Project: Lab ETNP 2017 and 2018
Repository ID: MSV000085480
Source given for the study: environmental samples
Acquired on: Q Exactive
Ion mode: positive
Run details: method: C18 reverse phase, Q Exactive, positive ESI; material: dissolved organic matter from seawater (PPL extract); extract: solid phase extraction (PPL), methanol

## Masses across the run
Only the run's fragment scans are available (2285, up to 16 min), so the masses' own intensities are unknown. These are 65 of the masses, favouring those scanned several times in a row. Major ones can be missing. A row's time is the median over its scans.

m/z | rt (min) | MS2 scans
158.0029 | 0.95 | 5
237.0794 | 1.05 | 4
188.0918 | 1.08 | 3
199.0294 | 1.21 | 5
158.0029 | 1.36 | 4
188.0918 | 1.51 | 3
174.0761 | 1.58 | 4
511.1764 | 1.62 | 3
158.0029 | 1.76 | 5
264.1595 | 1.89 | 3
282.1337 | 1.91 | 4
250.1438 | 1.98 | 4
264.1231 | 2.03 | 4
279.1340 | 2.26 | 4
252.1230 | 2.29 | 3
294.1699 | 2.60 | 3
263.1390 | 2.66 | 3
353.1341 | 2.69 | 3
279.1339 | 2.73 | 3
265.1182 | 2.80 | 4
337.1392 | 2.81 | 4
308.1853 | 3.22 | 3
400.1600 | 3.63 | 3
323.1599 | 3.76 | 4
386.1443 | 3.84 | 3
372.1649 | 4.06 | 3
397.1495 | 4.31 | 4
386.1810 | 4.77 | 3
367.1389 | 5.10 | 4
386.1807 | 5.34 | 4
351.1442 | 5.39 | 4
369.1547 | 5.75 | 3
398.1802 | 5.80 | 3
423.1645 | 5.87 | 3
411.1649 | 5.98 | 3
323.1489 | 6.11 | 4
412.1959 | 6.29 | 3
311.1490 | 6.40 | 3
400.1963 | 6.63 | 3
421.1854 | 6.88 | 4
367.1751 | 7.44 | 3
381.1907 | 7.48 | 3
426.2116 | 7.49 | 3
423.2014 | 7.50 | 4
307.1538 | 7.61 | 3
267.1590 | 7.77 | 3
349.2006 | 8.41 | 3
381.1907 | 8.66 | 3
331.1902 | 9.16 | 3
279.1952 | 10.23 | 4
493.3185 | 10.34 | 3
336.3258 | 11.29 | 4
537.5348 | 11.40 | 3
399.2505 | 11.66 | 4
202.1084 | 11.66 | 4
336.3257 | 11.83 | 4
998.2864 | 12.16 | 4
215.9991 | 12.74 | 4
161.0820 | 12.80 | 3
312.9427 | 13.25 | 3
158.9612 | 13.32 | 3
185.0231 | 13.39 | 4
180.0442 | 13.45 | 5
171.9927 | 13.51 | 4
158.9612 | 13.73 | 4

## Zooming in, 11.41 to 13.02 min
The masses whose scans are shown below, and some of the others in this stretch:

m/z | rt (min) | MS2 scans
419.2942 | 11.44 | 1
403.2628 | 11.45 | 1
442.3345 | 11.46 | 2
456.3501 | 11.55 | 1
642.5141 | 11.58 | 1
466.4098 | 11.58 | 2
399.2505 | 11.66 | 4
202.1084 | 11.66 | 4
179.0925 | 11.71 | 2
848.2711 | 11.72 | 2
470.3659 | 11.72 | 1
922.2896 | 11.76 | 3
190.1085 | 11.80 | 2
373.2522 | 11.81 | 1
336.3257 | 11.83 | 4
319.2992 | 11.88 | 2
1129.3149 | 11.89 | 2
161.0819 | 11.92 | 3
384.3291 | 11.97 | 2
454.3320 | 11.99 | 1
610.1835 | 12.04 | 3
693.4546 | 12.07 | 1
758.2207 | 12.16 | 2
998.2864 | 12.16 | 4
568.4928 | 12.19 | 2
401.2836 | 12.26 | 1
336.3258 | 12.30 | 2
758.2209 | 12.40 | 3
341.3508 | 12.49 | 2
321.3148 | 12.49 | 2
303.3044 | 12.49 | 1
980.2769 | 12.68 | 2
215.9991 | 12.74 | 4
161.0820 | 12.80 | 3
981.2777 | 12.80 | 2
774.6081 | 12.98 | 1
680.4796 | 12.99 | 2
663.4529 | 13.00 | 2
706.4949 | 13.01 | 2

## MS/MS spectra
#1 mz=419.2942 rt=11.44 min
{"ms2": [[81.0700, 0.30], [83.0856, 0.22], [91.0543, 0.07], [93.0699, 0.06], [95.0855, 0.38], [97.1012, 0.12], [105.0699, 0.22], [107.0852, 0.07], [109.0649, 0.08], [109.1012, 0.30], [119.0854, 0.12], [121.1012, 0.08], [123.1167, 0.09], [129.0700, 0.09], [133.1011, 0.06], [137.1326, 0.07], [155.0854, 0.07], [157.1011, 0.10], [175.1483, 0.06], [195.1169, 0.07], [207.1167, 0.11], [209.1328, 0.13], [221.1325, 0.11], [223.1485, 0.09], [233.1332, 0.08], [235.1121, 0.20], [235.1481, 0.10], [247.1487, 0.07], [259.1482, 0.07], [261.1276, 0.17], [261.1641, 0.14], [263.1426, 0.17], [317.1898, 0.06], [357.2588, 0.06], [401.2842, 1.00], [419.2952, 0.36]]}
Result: Composition C29H39O2+; not identified further.
Fragment ions:
  81.0700 C6H9+
  83.0856 C6H11+
  91.0543 C7H7+
  93.0699 C7H9+
  95.0855 C7H11+
  97.1012 C7H13+
  105.0699 C8H9+
  107.0852 C8H11+
  109.0649 C7H9O+
  109.1012 C8H13+
  119.0854 C9H11+
  121.1012 C9H13+
  123.1167 C9H15+
  129.0700 C10H9+
  133.1011 C10H13+
  137.1326 C10H17+
  155.0854 C12H11+
  157.1011 C12H13+
  175.1483 C13H19+
  195.1169 C15H15+
  207.1167 C16H15+
  209.1328 C16H17+
  221.1325 C17H17+
  223.1485 C17H19+
  233.1332 C18H17+
  235.1121 C17H15O+
  235.1481 C18H19+
  247.1487 C19H19+
  259.1482 C20H19+
  261.1276 C19H17O+
  261.1641 C20H21+
  263.1426 C19H19O+
  317.1898 C23H25O+
  401.2842 C29H37O+ loss of H2O
  419.2952 C29H39O2+ precursor

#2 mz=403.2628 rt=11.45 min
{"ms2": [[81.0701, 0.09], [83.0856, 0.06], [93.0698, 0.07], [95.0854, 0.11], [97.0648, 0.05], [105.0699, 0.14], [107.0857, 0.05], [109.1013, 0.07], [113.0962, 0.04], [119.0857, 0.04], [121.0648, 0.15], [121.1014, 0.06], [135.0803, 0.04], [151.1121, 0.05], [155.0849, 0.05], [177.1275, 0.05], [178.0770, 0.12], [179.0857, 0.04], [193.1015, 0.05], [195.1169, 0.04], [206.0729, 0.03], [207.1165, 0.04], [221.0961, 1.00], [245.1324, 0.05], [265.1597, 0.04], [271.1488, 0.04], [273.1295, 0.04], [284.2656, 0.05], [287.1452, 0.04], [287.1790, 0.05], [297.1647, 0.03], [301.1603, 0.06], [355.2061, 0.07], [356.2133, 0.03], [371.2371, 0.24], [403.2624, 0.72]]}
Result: Ion formula probably C28H35O2+.
Fragment ions:
  81.0701 C6H9+
  83.0856 C6H11+
  93.0698 C7H9+
  95.0854 C7H11+
  97.0648 C6H9O+
  105.0699 C8H9+
  107.0857 C8H11+
  109.1013 C8H13+
  121.0648 C8H9O+
  121.1014 C9H13+
  151.1121 C10H15O+
  155.0849 C12H11+
  177.1275 C12H17O+
  178.0770 C14H10+•
  193.1015 C15H13+
  195.1169 C15H15+
  207.1165 C16H15+
  221.0961 C16H13O+
  245.1324 C19H17+
  287.1790 C22H23+
  355.2061 C26H27O+
  371.2371 C27H31O+ loss of CH4O
  403.2624 C28H35O2+ precursor

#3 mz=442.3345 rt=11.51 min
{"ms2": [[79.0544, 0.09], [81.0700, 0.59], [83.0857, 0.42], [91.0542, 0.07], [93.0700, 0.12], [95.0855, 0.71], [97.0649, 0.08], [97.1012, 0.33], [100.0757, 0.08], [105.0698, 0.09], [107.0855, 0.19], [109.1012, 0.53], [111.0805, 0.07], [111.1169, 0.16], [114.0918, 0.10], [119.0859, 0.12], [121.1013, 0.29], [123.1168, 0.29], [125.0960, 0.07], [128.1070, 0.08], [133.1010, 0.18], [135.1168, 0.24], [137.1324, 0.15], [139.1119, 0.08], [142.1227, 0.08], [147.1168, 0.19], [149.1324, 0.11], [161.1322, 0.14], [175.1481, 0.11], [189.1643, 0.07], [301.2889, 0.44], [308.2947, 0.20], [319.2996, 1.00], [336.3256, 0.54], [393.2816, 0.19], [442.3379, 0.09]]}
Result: Level 4: C25H47NO3S | [M+H]+.
Fragment ions:
  79.0544 C6H7+
  81.0700 C6H9+
  83.0857 C6H11+
  91.0542 C7H7+
  93.0700 C7H9+
  95.0855 C7H11+
  97.0649 C6H9O+
  97.1012 C7H13+
  100.0757 C5H10NO+
  105.0698 C8H9+
  107.0855 C8H11+
  109.1012 C8H13+
  111.0805 C7H11O+
  111.1169 C8H15+
  114.0918 C6H12NO+
  119.0859 C9H11+
  121.1013 C9H13+
  123.1168 C9H15+
  125.0960 C8H13O+
  128.1070 C7H14NO+
  133.1010 C10H13+
  135.1168 C10H15+
  137.1324 C10H17+
  139.1119 C9H15O+
  142.1227 C8H16NO+
  147.1168 C11H15+
  149.1324 C11H17+
  161.1322 C12H17+
  175.1481 C13H19+
  189.1643 C14H21+
  301.2889 C22H37+
  308.2947 C20H38NO+
  319.2996 C22H39O+
  336.3256 C22H42NO+
  393.2816 C24H41O2S+
  442.3379 C25H48NO3S+ precursor

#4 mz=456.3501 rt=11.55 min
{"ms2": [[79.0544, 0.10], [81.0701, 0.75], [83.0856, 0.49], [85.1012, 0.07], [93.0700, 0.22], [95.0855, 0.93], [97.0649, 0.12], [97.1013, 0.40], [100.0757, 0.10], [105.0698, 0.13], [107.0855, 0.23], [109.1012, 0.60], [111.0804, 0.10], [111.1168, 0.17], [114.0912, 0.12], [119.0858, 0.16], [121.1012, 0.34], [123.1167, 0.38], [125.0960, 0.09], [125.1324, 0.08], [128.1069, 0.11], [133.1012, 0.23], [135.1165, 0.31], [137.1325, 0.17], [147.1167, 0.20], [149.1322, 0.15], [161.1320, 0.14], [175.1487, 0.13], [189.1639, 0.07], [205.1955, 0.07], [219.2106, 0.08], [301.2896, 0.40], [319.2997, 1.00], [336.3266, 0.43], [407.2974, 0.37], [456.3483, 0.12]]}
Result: Ion formula probably C26H50NO3S+.
Fragment ions:
  79.0544 C6H7+
  81.0701 C6H9+
  83.0856 C6H11+
  85.1012 C6H13+
  93.0700 C7H9+
  95.0855 C7H11+
  97.0649 C6H9O+
  97.1013 C7H13+
  100.0757 C5H10NO+
  105.0698 C8H9+
  107.0855 C8H11+
  109.1012 C8H13+
  111.0804 C7H11O+
  111.1168 C8H15+
  114.0912 C6H12NO+
  119.0858 C9H11+
  121.1012 C9H13+
  123.1167 C9H15+
  125.0960 C8H13O+
  125.1324 C9H17+
  128.1069 C7H14NO+
  133.1012 C10H13+
  135.1165 C10H15+
  137.1325 C10H17+
  147.1167 C11H15+
  149.1322 C11H17+
  161.1320 C12H17+
  175.1487 C13H19+
  189.1639 C14H21+
  205.1955 C15H25+
  219.2106 C16H27+
  301.2896 C22H37+
  319.2997 C22H39O+
  336.3266 C22H42NO+
  407.2974 C25H43O2S+
  456.3483 C26H50NO3S+ precursor

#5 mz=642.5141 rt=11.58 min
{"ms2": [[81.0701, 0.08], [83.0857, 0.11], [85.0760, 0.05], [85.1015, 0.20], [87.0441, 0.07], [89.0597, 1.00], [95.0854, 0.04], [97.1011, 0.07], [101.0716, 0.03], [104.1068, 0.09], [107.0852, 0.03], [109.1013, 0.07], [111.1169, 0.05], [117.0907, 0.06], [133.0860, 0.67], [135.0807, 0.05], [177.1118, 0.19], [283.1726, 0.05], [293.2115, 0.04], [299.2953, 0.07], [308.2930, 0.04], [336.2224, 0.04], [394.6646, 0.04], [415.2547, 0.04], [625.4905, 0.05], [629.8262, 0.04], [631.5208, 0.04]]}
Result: Composition C33H72NO10+; not identified further.
Fragment ions:
  81.0701 C6H9+
  83.0857 C6H11+
  85.1015 C6H13+
  87.0441 C4H7O2+
  89.0597 C4H9O2+
  97.1011 C7H13+
  109.1013 C8H13+
  111.1169 C8H15+
  117.0907 C6H13O2+
  133.0860 C6H13O3+
  135.0807 C9H11O+
  177.1118 C8H17O4+
  293.2115 C18H29O3+
  299.2953 C19H39O2+

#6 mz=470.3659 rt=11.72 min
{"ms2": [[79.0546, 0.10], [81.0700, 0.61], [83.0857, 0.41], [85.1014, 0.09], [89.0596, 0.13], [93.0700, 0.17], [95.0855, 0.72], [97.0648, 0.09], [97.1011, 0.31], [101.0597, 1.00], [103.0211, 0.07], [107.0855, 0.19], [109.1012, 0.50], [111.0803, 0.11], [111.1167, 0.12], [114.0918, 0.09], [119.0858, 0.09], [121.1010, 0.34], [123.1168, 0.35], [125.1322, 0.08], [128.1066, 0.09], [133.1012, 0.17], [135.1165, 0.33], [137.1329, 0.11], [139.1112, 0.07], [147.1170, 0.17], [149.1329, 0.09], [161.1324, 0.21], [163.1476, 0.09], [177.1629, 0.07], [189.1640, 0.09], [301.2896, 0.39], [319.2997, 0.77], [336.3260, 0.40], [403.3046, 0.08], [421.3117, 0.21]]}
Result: C27H52NO3S+ fits the precursor's mass; [M+H]+ of C27H51NO3S. Structure not assigned.
Fragment ions:
  79.0546 C6H7+
  81.0700 C6H9+
  83.0857 C6H11+
  85.1014 C6H13+
  93.0700 C7H9+
  95.0855 C7H11+
  97.0648 C6H9O+
  97.1011 C7H13+
  101.0597 C5H9O2+
  103.0211 C4H7OS+
  107.0855 C8H11+
  109.1012 C8H13+
  111.0803 C7H11O+
  111.1167 C8H15+
  114.0918 C6H12NO+
  119.0858 C9H11+
  121.1010 C9H13+
  123.1168 C9H15+
  125.1322 C9H17+
  128.1066 C7H14NO+
  133.1012 C10H13+
  135.1165 C10H15+
  137.1329 C10H17+
  139.1112 C9H15O+
  147.1170 C11H15+
  149.1329 C11H17+
  161.1324 C12H17+
  163.1476 C12H19+
  177.1629 C13H21+
  189.1640 C14H21+
  301.2896 C22H37+
  319.2997 C22H39O+
  336.3260 C22H42NO+

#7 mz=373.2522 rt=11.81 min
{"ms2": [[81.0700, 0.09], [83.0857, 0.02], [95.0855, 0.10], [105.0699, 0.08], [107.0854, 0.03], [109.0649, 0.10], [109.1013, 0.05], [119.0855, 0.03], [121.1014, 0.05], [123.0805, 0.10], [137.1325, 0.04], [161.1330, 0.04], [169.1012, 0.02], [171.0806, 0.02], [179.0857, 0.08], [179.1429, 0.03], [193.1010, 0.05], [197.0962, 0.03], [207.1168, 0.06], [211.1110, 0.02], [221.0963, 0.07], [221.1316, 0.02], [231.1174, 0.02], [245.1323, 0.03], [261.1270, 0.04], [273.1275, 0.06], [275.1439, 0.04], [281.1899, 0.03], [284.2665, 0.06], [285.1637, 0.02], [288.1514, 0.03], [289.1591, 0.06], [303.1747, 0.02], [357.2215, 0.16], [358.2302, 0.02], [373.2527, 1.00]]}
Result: Precursor ion composition C27H33O+; no structure assigned.
Fragment ions:
  81.0700 C6H9+
  83.0857 C6H11+
  95.0855 C7H11+
  105.0699 C8H9+
  107.0854 C8H11+
  109.0649 C7H9O+
  109.1013 C8H13+
  119.0855 C9H11+
  121.1014 C9H13+
  123.0805 C8H11O+
  137.1325 C10H17+
  161.1330 C12H17+
  169.1012 C13H13+
  171.0806 C12H11O+
  179.0857 C14H11+
  179.1429 C12H19O+
  193.1010 C15H13+
  197.0962 C14H13O+
  207.1168 C16H15+
  211.1110 C15H15O+
  221.0963 C16H13O+
  221.1316 C17H17+
  231.1174 C18H15+
  245.1323 C19H17+
  261.1270 C19H17O+
  273.1275 C20H17O+
  275.1439 C20H19O+ loss of C7H14
  281.1899 C20H25O+ loss of C7H8
  285.1637 C22H21+ loss of C5H12O
  288.1514 C21H20O+•
  289.1591 C21H21O+ loss of C6H12
  303.1747 C22H23O+ loss of C5H10
  357.2215 C26H29O+ loss of CH4
  373.2527 C27H33O+ precursor

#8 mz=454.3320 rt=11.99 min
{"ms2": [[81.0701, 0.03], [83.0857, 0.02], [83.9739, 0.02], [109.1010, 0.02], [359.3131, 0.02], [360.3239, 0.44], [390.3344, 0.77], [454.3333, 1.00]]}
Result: Ion formula probably C24H49NNaO3S+. Another ion of the same compound would help confirm this.
Fragment ions:
  360.3239 C22H43NNaO+ loss of C2H6O2S
  390.3344 C23H45NNaO2+ loss of CH4OS
  454.3333 C24H49NNaO3S+ precursor

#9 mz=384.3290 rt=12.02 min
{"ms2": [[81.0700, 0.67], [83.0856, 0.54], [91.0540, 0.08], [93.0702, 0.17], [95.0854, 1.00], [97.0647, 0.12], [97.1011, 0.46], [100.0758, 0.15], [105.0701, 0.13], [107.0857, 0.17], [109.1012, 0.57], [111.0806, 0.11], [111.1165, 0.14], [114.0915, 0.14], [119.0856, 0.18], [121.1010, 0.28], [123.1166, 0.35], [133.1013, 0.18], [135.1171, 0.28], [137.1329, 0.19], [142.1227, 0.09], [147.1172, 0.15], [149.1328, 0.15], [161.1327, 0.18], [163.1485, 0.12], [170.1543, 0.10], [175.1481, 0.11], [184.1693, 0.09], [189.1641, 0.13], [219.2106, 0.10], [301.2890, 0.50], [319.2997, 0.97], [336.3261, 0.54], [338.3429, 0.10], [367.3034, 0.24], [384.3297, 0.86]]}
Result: Likely formula C23H45NOS ([M+H]+, ion C23H46NOS+).
Fragment ions:
  81.0700 C6H9+
  83.0856 C6H11+
  91.0540 C7H7+
  93.0702 C7H9+
  95.0854 C7H11+
  97.0647 C6H9O+
  97.1011 C7H13+
  100.0758 C5H10NO+
  105.0701 C8H9+
  107.0857 C8H11+
  109.1012 C8H13+
  111.0806 C7H11O+
  111.1165 C8H15+
  114.0915 C6H12NO+
  119.0856 C9H11+
  121.1010 C9H13+
  123.1166 C9H15+
  133.1013 C10H13+
  135.1171 C10H15+
  137.1329 C10H17+
  142.1227 C8H16NO+
  147.1172 C11H15+
  149.1328 C11H17+
  161.1327 C12H17+
  163.1485 C12H19+
  170.1543 C10H20NO+
  175.1481 C13H19+
  184.1693 C11H22NO+
  189.1641 C14H21+
  219.2106 C16H27+
  301.2890 C22H37+
  319.2997 C22H39O+
  336.3261 C22H42NO+ loss of CH4S
  367.3034 C23H43OS+ loss of NH3
  384.3297 C23H46NOS+ precursor

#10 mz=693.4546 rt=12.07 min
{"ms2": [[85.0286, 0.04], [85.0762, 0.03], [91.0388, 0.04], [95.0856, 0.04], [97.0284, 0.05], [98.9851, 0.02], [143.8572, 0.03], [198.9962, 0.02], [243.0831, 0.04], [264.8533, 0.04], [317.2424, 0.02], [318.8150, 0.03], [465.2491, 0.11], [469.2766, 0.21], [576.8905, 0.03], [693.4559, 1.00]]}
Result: By mass alone: 97.0284 C5H5O2+, 95.0856 C7H11+, 91.0388 C3H7O3+, 85.0762 C4H9N2+, 85.0286 C4H5O2+.

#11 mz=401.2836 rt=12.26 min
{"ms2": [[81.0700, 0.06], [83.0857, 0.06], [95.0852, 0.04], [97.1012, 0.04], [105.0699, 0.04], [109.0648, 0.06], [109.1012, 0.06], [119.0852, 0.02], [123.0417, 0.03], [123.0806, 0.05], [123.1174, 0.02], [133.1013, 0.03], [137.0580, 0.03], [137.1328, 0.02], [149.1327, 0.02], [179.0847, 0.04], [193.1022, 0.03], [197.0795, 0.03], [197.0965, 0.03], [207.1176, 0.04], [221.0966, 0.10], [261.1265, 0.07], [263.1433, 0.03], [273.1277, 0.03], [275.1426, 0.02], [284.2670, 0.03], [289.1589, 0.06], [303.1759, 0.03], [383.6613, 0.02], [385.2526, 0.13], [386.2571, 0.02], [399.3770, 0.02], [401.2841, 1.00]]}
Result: By mass alone: 149.1327 C11H17+, 137.1328 C10H17+, 133.1013 C10H13+, 123.0806 C8H11O+, 119.0852 C9H11+, 109.1012 C8H13+, 109.0648 C7H9O+, 105.0699 C8H9+, 97.1012 C7H13+, 95.0852 C7H11+, 83.0857 C6H11+, 81.0700 C6H9+.

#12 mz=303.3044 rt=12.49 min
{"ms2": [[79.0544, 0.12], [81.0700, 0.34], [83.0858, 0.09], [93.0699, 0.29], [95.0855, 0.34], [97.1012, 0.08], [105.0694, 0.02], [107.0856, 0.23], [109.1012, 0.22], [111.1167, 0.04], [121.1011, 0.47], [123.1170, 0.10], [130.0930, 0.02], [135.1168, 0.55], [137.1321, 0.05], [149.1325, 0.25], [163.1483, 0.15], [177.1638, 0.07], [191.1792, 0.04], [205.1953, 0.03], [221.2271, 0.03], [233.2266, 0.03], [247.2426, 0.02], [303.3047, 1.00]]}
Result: Composition C22H39+; not identified further.
Fragment ions:
  79.0544 C6H7+
  81.0700 C6H9+
  83.0858 C6H11+
  93.0699 C7H9+
  95.0855 C7H11+
  97.1012 C7H13+
  107.0856 C8H11+
  109.1012 C8H13+
  111.1167 C8H15+
  121.1011 C9H13+
  123.1170 C9H15+
  135.1168 C10H15+
  137.1321 C10H17+
  149.1325 C11H17+
  163.1483 C12H19+
  177.1638 C13H21+
  191.1792 C14H23+
  205.1953 C15H25+ loss of C7H14
  221.2271 C16H29+ loss of C6H10
  233.2266 C17H29+ loss of C5H10
  247.2426 C18H31+ loss of C4H8
  303.3047 C22H39+ precursor

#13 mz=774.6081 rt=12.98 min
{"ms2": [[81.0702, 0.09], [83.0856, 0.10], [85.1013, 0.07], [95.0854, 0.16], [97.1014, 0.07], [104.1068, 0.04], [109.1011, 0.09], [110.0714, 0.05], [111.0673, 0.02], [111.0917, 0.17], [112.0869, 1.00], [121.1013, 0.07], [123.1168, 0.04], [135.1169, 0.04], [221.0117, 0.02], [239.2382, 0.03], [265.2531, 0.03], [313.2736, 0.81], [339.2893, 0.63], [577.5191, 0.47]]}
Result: Level 3: MGDG 16:0_18:1 | C43H80O10 | [M+NH4]+. Double-bond positions are not determined.
Fragment ions:
  81.0702 C6H9+
  83.0856 C6H11+
  85.1013 C6H13+
  95.0854 C7H11+
  97.1014 C7H13+
  109.1011 C8H13+
  121.1013 C9H13+
  123.1168 C9H15+
  313.2736 C19H37O3+
  339.2893 C21H39O3+
  577.5191 C37H69O4+

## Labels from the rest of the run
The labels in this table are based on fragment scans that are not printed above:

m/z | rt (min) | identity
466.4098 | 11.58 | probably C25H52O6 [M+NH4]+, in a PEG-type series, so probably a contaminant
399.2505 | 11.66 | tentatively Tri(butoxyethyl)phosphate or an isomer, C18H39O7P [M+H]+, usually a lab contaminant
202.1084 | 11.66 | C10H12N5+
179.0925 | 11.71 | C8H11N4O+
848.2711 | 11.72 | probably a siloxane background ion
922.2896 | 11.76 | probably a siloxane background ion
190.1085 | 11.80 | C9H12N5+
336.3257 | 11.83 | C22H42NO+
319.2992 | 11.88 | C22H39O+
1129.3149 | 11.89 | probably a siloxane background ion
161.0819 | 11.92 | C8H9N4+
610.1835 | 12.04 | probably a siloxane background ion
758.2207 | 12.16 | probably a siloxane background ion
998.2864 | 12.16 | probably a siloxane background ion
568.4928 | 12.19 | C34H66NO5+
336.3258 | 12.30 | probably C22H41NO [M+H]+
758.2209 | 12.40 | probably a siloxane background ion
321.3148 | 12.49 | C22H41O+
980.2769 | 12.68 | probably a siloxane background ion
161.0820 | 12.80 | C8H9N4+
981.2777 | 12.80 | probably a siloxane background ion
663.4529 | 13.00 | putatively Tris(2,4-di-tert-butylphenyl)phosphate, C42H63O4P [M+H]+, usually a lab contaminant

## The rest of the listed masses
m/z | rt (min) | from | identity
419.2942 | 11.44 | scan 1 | C29H39O2+
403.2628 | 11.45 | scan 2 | tentatively C28H35O2+
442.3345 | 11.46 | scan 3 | probably C25H47NO3S [M+H]+
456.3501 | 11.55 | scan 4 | tentatively C26H50NO3S+
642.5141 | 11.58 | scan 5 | C33H72NO10+, in a PEG-type series, so probably a contaminant
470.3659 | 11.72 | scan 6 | probably C27H51NO3S [M+H]+
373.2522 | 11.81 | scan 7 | C27H33O+
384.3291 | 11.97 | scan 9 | probably C23H45NOS [M+H]+
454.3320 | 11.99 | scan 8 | tentatively C24H49NNaO3S+
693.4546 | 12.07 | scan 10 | unknown
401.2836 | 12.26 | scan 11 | unknown
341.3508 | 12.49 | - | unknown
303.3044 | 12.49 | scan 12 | C22H39+
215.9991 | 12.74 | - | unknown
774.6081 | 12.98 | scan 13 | MGDG 16:0_18:1, C43H80O10 [M+NH4]+
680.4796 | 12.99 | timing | probably [M+NH4]+ of the molecule that gives 663.4529 (putatively Tris(2,4-di-tert-butylphenyl)phosphate), usually a lab contaminant
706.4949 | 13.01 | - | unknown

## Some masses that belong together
- At 13.00 min, 2 masses probably come from one molecule, putatively Tris(2,4-di-tert-butylphenyl)phosphate (C42H63O4P), usually a lab contaminant: 663.4529 [M+H]+ and 680.4796 [M+NH4]+.